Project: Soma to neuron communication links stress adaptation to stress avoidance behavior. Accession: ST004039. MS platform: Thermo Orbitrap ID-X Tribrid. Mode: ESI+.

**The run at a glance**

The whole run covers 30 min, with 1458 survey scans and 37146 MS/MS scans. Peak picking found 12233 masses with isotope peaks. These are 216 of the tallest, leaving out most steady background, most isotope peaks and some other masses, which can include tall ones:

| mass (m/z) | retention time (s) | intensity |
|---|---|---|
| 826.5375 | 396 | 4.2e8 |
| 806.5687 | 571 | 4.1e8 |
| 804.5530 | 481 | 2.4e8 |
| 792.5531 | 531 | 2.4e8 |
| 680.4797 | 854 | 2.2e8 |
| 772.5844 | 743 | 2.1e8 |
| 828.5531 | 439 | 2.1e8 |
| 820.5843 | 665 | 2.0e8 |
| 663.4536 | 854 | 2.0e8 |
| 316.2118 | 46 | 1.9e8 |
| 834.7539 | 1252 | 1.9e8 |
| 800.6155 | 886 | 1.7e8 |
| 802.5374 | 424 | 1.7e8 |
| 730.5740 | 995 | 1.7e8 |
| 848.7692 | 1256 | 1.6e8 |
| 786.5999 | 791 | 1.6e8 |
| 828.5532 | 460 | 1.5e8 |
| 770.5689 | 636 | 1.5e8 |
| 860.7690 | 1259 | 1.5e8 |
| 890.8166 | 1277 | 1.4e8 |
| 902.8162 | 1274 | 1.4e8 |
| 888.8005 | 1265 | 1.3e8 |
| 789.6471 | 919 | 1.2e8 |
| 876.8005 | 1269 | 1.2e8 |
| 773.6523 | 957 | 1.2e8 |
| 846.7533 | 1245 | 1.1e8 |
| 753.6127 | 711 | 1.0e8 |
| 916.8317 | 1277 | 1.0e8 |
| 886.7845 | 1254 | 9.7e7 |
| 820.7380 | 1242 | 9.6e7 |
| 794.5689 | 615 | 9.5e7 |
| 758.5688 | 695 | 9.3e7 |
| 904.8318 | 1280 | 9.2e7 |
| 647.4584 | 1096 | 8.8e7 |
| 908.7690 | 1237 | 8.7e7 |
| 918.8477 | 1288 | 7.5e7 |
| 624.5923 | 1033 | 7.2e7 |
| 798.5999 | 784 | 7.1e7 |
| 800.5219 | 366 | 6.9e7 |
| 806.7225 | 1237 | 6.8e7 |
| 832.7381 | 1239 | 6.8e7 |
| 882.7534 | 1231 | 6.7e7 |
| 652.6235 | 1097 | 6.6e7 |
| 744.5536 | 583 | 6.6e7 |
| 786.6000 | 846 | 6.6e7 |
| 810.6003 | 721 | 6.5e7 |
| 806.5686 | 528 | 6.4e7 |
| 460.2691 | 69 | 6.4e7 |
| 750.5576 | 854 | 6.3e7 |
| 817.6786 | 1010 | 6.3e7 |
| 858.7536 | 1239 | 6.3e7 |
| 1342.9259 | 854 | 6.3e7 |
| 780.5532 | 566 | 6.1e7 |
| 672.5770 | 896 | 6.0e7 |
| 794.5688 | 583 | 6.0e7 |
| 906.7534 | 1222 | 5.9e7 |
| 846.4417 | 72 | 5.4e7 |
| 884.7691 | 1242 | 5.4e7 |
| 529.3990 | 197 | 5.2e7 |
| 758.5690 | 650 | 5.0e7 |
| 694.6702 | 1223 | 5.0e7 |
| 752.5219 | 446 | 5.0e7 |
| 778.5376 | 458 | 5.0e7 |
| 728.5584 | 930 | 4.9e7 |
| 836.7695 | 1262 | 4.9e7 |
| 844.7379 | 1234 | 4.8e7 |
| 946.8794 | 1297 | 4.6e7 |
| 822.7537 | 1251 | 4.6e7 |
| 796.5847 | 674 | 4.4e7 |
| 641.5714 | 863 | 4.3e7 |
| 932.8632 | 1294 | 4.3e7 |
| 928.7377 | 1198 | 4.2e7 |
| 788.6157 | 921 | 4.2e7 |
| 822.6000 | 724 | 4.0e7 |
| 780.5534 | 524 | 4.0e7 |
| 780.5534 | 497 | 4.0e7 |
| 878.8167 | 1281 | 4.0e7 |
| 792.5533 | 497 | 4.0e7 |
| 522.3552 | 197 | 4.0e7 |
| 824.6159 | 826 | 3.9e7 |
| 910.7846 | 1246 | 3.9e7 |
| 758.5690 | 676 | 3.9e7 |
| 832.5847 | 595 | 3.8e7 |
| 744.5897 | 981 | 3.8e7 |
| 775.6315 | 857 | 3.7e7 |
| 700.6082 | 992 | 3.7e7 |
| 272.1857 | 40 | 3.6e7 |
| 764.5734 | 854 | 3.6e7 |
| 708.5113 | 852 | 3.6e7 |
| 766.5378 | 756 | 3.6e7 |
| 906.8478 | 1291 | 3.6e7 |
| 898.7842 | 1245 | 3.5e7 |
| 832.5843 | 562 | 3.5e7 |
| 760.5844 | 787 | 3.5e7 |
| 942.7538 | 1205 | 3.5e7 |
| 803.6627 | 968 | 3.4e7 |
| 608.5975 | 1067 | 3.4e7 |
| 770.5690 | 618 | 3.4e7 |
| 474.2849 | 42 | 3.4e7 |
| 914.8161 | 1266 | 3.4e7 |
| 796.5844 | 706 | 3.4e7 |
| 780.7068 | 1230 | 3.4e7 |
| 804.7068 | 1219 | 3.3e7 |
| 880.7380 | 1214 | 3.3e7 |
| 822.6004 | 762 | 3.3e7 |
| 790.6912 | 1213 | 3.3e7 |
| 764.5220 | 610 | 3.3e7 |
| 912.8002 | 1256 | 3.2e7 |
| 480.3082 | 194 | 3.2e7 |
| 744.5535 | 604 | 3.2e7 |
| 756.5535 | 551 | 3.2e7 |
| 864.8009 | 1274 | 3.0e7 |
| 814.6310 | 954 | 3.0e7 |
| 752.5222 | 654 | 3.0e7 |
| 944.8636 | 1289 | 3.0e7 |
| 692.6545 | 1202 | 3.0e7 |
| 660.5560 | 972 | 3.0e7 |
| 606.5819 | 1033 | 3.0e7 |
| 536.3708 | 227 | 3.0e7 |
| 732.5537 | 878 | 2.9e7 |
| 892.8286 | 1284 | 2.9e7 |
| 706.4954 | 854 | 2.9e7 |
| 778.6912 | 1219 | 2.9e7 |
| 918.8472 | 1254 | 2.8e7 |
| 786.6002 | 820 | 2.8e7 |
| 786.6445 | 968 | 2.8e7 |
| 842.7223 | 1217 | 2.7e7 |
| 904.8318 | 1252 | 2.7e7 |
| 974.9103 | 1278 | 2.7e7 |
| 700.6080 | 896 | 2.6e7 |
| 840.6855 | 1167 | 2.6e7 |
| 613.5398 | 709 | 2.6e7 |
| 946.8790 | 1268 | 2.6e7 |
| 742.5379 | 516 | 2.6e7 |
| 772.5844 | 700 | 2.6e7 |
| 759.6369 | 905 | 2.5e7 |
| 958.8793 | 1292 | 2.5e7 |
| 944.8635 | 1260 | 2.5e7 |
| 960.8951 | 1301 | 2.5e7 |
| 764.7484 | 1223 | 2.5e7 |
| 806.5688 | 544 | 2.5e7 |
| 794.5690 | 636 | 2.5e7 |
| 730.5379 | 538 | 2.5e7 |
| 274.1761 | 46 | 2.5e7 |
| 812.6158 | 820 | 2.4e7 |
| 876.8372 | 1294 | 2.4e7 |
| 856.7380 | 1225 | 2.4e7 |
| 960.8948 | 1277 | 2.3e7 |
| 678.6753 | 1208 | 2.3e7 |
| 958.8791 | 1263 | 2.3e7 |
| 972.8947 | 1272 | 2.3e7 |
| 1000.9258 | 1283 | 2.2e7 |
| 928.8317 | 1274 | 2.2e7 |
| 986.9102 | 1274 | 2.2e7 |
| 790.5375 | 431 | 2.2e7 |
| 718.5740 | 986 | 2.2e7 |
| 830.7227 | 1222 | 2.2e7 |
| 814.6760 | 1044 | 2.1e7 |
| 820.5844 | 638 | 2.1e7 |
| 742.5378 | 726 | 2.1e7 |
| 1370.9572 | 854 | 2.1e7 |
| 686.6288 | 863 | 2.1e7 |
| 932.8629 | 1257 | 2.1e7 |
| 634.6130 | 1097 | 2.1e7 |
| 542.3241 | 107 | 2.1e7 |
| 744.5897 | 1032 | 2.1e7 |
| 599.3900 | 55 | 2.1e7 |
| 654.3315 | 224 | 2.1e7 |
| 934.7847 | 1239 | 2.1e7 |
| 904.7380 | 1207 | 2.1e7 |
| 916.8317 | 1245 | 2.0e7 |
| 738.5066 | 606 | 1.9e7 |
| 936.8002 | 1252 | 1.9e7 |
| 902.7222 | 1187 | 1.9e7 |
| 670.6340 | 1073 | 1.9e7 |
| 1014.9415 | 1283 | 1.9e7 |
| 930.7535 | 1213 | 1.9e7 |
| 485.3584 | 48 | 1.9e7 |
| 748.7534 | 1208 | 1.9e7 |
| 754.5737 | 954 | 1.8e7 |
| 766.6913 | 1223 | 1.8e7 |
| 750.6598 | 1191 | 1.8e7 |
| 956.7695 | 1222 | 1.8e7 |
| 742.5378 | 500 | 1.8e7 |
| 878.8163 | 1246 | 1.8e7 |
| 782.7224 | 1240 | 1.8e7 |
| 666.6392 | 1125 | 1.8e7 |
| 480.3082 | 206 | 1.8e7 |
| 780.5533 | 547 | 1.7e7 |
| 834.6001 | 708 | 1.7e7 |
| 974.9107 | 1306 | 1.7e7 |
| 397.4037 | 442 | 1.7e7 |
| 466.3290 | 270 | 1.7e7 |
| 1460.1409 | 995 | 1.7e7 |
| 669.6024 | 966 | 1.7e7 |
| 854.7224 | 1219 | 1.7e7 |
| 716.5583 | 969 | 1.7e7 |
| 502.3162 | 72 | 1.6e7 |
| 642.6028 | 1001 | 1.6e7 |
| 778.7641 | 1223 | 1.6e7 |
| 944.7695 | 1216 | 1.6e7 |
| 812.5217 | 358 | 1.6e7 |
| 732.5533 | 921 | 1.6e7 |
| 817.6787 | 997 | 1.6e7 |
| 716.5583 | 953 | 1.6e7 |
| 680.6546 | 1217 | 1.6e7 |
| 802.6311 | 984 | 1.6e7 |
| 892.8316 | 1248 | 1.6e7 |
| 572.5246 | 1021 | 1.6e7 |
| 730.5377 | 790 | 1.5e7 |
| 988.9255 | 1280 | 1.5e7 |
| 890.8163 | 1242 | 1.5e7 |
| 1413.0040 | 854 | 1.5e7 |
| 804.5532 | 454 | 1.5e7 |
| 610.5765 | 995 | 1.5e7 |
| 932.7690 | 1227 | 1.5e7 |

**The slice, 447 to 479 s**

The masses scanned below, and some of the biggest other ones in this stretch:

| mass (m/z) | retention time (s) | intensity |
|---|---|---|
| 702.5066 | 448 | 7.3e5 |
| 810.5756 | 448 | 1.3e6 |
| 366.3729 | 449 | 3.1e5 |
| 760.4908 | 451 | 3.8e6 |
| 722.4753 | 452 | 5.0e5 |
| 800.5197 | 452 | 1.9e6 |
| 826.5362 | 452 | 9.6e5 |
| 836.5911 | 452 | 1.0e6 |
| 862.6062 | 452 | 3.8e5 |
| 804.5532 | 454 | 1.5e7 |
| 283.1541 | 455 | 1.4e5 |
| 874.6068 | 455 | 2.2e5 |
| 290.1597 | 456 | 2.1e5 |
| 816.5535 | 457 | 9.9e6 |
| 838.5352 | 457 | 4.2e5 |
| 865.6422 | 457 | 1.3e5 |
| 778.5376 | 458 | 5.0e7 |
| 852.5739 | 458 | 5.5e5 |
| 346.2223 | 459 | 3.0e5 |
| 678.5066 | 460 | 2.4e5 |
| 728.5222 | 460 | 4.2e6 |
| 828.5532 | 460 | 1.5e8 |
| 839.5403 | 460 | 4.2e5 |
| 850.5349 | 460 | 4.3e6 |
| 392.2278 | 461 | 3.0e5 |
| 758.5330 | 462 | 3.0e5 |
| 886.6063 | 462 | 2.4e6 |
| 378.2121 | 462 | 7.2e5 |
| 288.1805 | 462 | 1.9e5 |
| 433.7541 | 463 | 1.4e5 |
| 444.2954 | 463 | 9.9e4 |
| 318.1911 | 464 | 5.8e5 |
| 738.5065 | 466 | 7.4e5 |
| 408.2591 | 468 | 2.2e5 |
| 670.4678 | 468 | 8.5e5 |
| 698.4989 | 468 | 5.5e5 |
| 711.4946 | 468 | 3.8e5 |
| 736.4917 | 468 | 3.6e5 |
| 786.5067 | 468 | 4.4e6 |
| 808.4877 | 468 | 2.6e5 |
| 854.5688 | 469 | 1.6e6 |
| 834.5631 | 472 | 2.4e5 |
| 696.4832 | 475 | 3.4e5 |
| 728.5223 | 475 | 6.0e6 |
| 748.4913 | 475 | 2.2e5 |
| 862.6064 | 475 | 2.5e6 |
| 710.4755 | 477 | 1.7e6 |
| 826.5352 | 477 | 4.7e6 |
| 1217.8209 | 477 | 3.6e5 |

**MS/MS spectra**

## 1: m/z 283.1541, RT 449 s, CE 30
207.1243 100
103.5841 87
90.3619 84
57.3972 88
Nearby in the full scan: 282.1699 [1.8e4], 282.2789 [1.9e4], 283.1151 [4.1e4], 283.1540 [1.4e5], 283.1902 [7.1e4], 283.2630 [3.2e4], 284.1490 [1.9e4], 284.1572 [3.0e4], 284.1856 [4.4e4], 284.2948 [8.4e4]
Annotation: Ion formula probably C15H23O5+. A better scan would help confirm this. Much of the strong signal is not assigned to this ion. The spectrum may be mixed.

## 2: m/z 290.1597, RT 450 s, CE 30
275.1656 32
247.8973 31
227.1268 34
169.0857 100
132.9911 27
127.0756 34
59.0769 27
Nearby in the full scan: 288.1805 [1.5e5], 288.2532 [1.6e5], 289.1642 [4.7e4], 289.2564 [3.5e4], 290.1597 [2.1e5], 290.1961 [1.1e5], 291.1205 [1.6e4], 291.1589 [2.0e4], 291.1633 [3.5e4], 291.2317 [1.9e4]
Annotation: Ion formula probably C13H24NO6+. Confidence 0.53.
Chance of each structure for C13H23NO6 [M+H]+: diethyl 2-[(2S)-4-methyl-1-nitropentan-2-yl]propanedioate, CCOC(=O)C(C(=O)OCC)C(CC(C)C)C[N+](=O)[O-] 0.22; something else 0.78
Peak formulas, by exact mass: 227.1268: C12H19O4+ (loss of CH5NO2); 169.0857: C9H13O3+; 127.0756: C7H11O2+

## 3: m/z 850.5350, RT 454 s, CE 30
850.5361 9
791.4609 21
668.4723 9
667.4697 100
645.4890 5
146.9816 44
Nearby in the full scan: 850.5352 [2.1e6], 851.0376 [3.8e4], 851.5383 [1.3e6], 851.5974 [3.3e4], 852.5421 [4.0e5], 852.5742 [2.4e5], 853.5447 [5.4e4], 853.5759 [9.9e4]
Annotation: Likely formula C48H78NO8P ([M+Na]+, ion C48H78NNaO8P+). Confidence 0.87. Likely class: Glycerophospholipids.
Peak formulas, by exact mass: 850.5361: C48H78NNaO8P+ precursor; 791.4609: C45H69NaO8P+ (loss of C3H9N); 146.9816: C2H5NaO4P+

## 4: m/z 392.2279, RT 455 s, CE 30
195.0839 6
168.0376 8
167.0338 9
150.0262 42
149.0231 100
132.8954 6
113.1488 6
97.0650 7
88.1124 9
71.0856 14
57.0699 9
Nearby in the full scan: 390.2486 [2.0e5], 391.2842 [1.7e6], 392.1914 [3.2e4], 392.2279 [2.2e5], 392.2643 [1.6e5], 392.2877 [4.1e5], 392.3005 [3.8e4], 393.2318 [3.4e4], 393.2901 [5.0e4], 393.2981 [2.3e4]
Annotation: Ion formula probably C18H34NO8+. The call may need more than this one scan. Confidence 0.73. The spectrum may be mixed.
Peak formulas, by exact mass: 167.0338: C8H7O4+; 149.0231: C8H5O3+; 97.0650: C6H9O+; 71.0856: C5H11+; 57.0699: C4H9+

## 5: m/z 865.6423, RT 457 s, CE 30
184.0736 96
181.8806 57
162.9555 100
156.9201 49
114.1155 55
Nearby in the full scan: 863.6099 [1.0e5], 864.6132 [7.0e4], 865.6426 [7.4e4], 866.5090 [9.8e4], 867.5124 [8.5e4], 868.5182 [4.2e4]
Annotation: Ion formula probably C49H90N2O8P+.

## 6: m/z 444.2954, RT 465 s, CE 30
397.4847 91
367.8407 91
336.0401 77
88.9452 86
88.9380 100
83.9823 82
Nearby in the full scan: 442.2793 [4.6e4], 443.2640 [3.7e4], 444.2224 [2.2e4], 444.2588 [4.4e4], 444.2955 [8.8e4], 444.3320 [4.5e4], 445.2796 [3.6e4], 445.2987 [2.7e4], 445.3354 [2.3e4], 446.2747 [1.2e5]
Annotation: Ion formula probably C23H42NO7+. A better scan would help confirm this. Much of the strong signal is not assigned to this ion. The spectrum may be mixed.

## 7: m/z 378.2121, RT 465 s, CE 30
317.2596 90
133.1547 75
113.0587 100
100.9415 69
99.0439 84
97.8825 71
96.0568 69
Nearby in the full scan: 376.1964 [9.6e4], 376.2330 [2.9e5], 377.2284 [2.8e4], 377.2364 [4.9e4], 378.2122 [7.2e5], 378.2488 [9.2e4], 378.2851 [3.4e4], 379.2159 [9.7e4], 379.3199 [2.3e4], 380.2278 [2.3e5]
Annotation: Ion formula probably C17H32NO8+. A better scan would help confirm this. Much of the strong signal is not assigned to this ion.

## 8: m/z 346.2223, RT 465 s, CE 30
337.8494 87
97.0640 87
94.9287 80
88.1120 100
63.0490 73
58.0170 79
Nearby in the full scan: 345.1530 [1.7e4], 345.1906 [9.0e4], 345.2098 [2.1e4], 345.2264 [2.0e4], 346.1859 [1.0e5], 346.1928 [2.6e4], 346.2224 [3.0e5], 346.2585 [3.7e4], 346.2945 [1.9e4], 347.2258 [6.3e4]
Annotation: Ion formula probably C17H32NO6+. A better scan would help confirm this. Much of the strong signal is not assigned to this ion.

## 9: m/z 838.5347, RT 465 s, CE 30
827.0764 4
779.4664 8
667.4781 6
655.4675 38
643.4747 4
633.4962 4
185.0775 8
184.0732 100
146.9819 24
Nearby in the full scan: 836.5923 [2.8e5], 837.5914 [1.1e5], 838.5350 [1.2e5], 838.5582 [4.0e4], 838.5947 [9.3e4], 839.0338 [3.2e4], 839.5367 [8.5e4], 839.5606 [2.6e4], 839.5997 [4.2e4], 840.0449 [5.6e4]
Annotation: Ion formula probably C47H78NNaO8P+. Confidence 0.50. The spectrum may be mixed.
Peak formulas, by exact mass: 633.4962: C37H71NaO4P+; 146.9819: C2H5NaO4P+

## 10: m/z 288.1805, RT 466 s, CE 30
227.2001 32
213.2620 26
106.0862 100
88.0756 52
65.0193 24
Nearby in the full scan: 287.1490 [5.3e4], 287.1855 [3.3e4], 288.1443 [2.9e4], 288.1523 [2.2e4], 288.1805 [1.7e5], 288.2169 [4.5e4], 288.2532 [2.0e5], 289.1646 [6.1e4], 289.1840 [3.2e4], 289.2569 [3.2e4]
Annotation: Ion formula probably C14H26NO5+. Confidence 0.54. The spectrum may be mixed.
Peak formulas, by exact mass: 106.0862: C4H12NO2+; 88.0756: C4H10NO+

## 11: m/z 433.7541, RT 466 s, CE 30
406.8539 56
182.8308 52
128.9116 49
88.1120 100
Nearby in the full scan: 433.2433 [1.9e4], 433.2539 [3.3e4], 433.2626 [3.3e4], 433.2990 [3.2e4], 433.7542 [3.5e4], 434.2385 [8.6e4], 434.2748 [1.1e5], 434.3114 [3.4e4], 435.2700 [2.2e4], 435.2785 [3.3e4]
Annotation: Reads as inorganic or metal-containing ion. Confidence 0.65. The spectrum may be mixed.

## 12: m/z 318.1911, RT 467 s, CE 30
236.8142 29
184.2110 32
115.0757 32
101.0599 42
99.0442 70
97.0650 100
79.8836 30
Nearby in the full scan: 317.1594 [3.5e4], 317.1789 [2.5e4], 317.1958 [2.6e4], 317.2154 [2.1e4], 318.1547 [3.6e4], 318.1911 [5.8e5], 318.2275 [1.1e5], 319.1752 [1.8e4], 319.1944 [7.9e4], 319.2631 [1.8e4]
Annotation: Ion formula probably C15H28NO6+. Confidence 0.65.
Peak formulas, by exact mass: 115.0757: C6H11O2+; 101.0599: C5H9O2+; 99.0442: C5H7O2+; 97.0650: C6H9O+

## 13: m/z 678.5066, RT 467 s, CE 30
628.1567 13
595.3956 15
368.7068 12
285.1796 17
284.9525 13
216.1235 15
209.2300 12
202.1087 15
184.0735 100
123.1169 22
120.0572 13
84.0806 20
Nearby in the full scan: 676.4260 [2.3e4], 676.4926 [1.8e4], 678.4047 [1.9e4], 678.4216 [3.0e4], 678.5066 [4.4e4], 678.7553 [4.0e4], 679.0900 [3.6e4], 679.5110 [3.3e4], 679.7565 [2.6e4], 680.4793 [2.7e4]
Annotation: Probably PC 28:0, C36H72NO8P, as [M+H]+. Confidence 0.88. The spectrum may be mixed.
Peak formulas, by exact mass: 216.1235: C10H18NO4+; 184.0735: C5H15NO4P+; 123.1169: C9H15+; 84.0806: C5H10N+

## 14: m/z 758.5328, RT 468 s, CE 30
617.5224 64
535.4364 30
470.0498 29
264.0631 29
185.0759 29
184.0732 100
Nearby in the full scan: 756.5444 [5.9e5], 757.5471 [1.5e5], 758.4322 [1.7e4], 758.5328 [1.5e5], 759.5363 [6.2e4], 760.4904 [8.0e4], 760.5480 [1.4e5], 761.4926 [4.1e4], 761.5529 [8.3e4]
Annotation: Composition C41H77NO9P+; not identified further. Confidence 0.97. Likely class: Glycerophospholipids. A better scan would help confirm this.
Peak formulas, by exact mass: 264.0631: C9H15NO6P+; 184.0732: C5H15NO4P+

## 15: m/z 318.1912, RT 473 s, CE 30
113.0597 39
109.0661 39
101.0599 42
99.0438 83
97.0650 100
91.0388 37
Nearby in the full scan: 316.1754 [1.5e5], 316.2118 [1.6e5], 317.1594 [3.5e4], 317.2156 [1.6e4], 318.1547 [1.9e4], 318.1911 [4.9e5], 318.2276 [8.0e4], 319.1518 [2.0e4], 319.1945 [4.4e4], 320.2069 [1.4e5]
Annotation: Likely formula C15H24O6 ([M+NH4]+, ion C15H28NO6+). Confidence 0.74.
Peak formulas, by exact mass: 113.0597: C6H9O2+; 101.0599: C5H9O2+; 99.0438: C5H7O2+; 97.0650: C6H9O+; 91.0388: C3H7O3+

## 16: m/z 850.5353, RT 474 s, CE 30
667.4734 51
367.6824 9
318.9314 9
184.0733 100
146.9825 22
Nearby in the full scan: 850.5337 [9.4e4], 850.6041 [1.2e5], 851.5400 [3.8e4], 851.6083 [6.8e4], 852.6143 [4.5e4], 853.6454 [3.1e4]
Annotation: Composition C48H78NNaO8P+; not identified further. Confidence 0.97. Likely class: Glycerophospholipids.

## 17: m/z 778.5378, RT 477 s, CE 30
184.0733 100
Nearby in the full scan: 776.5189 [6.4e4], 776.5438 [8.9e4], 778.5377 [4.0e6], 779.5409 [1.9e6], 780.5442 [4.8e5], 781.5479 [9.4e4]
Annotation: Likely formula C44H76NO8P ([M+H]+, ion C44H77NO8P+). Confidence 0.97. Likely class: Glycerophospholipids.
Peak formulas, by exact mass: 184.0733: C5H15NO4P+

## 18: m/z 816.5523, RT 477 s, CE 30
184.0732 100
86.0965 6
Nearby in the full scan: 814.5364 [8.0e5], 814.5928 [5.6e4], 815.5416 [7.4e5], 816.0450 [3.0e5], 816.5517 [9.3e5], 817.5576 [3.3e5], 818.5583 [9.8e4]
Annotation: Ion formula probably C47H79NO8P+.
Peak formulas, by exact mass: 184.0732: C5H15NO4P+; 86.0965: C5H12N+

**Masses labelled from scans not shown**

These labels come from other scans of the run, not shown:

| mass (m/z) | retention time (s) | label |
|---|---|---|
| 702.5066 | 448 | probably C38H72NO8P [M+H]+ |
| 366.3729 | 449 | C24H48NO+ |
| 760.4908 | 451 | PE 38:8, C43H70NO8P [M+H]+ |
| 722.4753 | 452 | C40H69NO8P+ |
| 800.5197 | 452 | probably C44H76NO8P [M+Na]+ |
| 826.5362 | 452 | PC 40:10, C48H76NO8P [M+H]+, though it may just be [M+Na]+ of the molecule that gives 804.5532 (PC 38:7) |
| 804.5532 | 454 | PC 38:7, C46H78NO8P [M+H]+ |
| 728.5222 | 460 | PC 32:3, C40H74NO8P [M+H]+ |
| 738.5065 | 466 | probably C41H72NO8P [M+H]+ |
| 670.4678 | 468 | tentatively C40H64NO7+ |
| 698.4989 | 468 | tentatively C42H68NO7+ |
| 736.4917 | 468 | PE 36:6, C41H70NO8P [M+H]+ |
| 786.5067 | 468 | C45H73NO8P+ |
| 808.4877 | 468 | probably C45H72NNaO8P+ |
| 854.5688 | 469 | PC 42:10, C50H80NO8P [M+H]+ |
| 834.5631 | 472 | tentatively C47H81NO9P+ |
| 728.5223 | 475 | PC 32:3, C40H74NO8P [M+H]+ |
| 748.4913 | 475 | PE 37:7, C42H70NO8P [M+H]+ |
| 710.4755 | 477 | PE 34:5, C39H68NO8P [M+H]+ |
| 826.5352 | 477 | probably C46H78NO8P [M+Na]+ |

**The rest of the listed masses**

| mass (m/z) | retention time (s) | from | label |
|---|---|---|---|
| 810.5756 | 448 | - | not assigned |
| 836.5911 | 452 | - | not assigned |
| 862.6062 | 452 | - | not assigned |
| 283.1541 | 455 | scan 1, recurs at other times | tentatively C15H23O5+ (the spectrum may be mixed) (perhaps background, or a peak's tail) |
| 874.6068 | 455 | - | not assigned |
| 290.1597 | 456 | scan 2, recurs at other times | tentatively C13H24NO6+ (perhaps background, or a peak's tail) |
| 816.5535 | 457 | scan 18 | tentatively C47H79NO8P+ |
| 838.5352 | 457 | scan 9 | tentatively C47H78NNaO8P+ (the spectrum may be mixed) |
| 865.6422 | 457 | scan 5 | tentatively C49H90N2O8P+ |
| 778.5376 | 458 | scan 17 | probably C44H76NO8P [M+H]+ |
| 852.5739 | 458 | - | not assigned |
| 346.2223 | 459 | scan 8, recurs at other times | tentatively C17H32NO6+ (the spectrum may be mixed) (perhaps background, or a peak's tail) |
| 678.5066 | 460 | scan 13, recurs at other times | likely PC 28:0, C36H72NO8P [M+H]+ (the spectrum may be mixed) (perhaps background, or a peak's tail) |
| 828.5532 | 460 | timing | probably [M+H]+ of the molecule that gives 850.5349 (C48H78NO8P) |
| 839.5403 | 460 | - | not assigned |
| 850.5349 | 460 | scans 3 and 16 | probably C48H78NO8P [M+Na]+ |
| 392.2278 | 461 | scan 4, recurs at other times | tentatively C18H34NO8+ (the spectrum may be mixed) (perhaps background, or a peak's tail) |
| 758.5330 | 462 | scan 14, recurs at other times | probably C41H77NO9P+ (perhaps background, or a peak's tail) |
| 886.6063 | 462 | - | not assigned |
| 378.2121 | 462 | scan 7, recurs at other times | tentatively C17H32NO8+ (the spectrum may be mixed) (perhaps background, or a peak's tail) |
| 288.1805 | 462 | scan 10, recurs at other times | tentatively C14H26NO5+ (the spectrum may be mixed) (perhaps background, or a peak's tail) |
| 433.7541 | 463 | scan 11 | probably an inorganic or metal-containing ion |
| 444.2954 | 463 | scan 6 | tentatively C23H42NO7+ (the spectrum may be mixed) |
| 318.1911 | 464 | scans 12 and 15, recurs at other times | probably C15H24O6 [M+NH4]+ (perhaps background, or a peak's tail) |
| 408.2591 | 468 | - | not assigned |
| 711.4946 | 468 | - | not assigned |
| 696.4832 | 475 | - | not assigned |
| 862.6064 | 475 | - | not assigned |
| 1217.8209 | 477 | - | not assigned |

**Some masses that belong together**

- At 460 s, 2 masses probably come from one molecule, C48H78NO8P: 850.5349 [M+Na]+ and 828.5532 [M+H]+.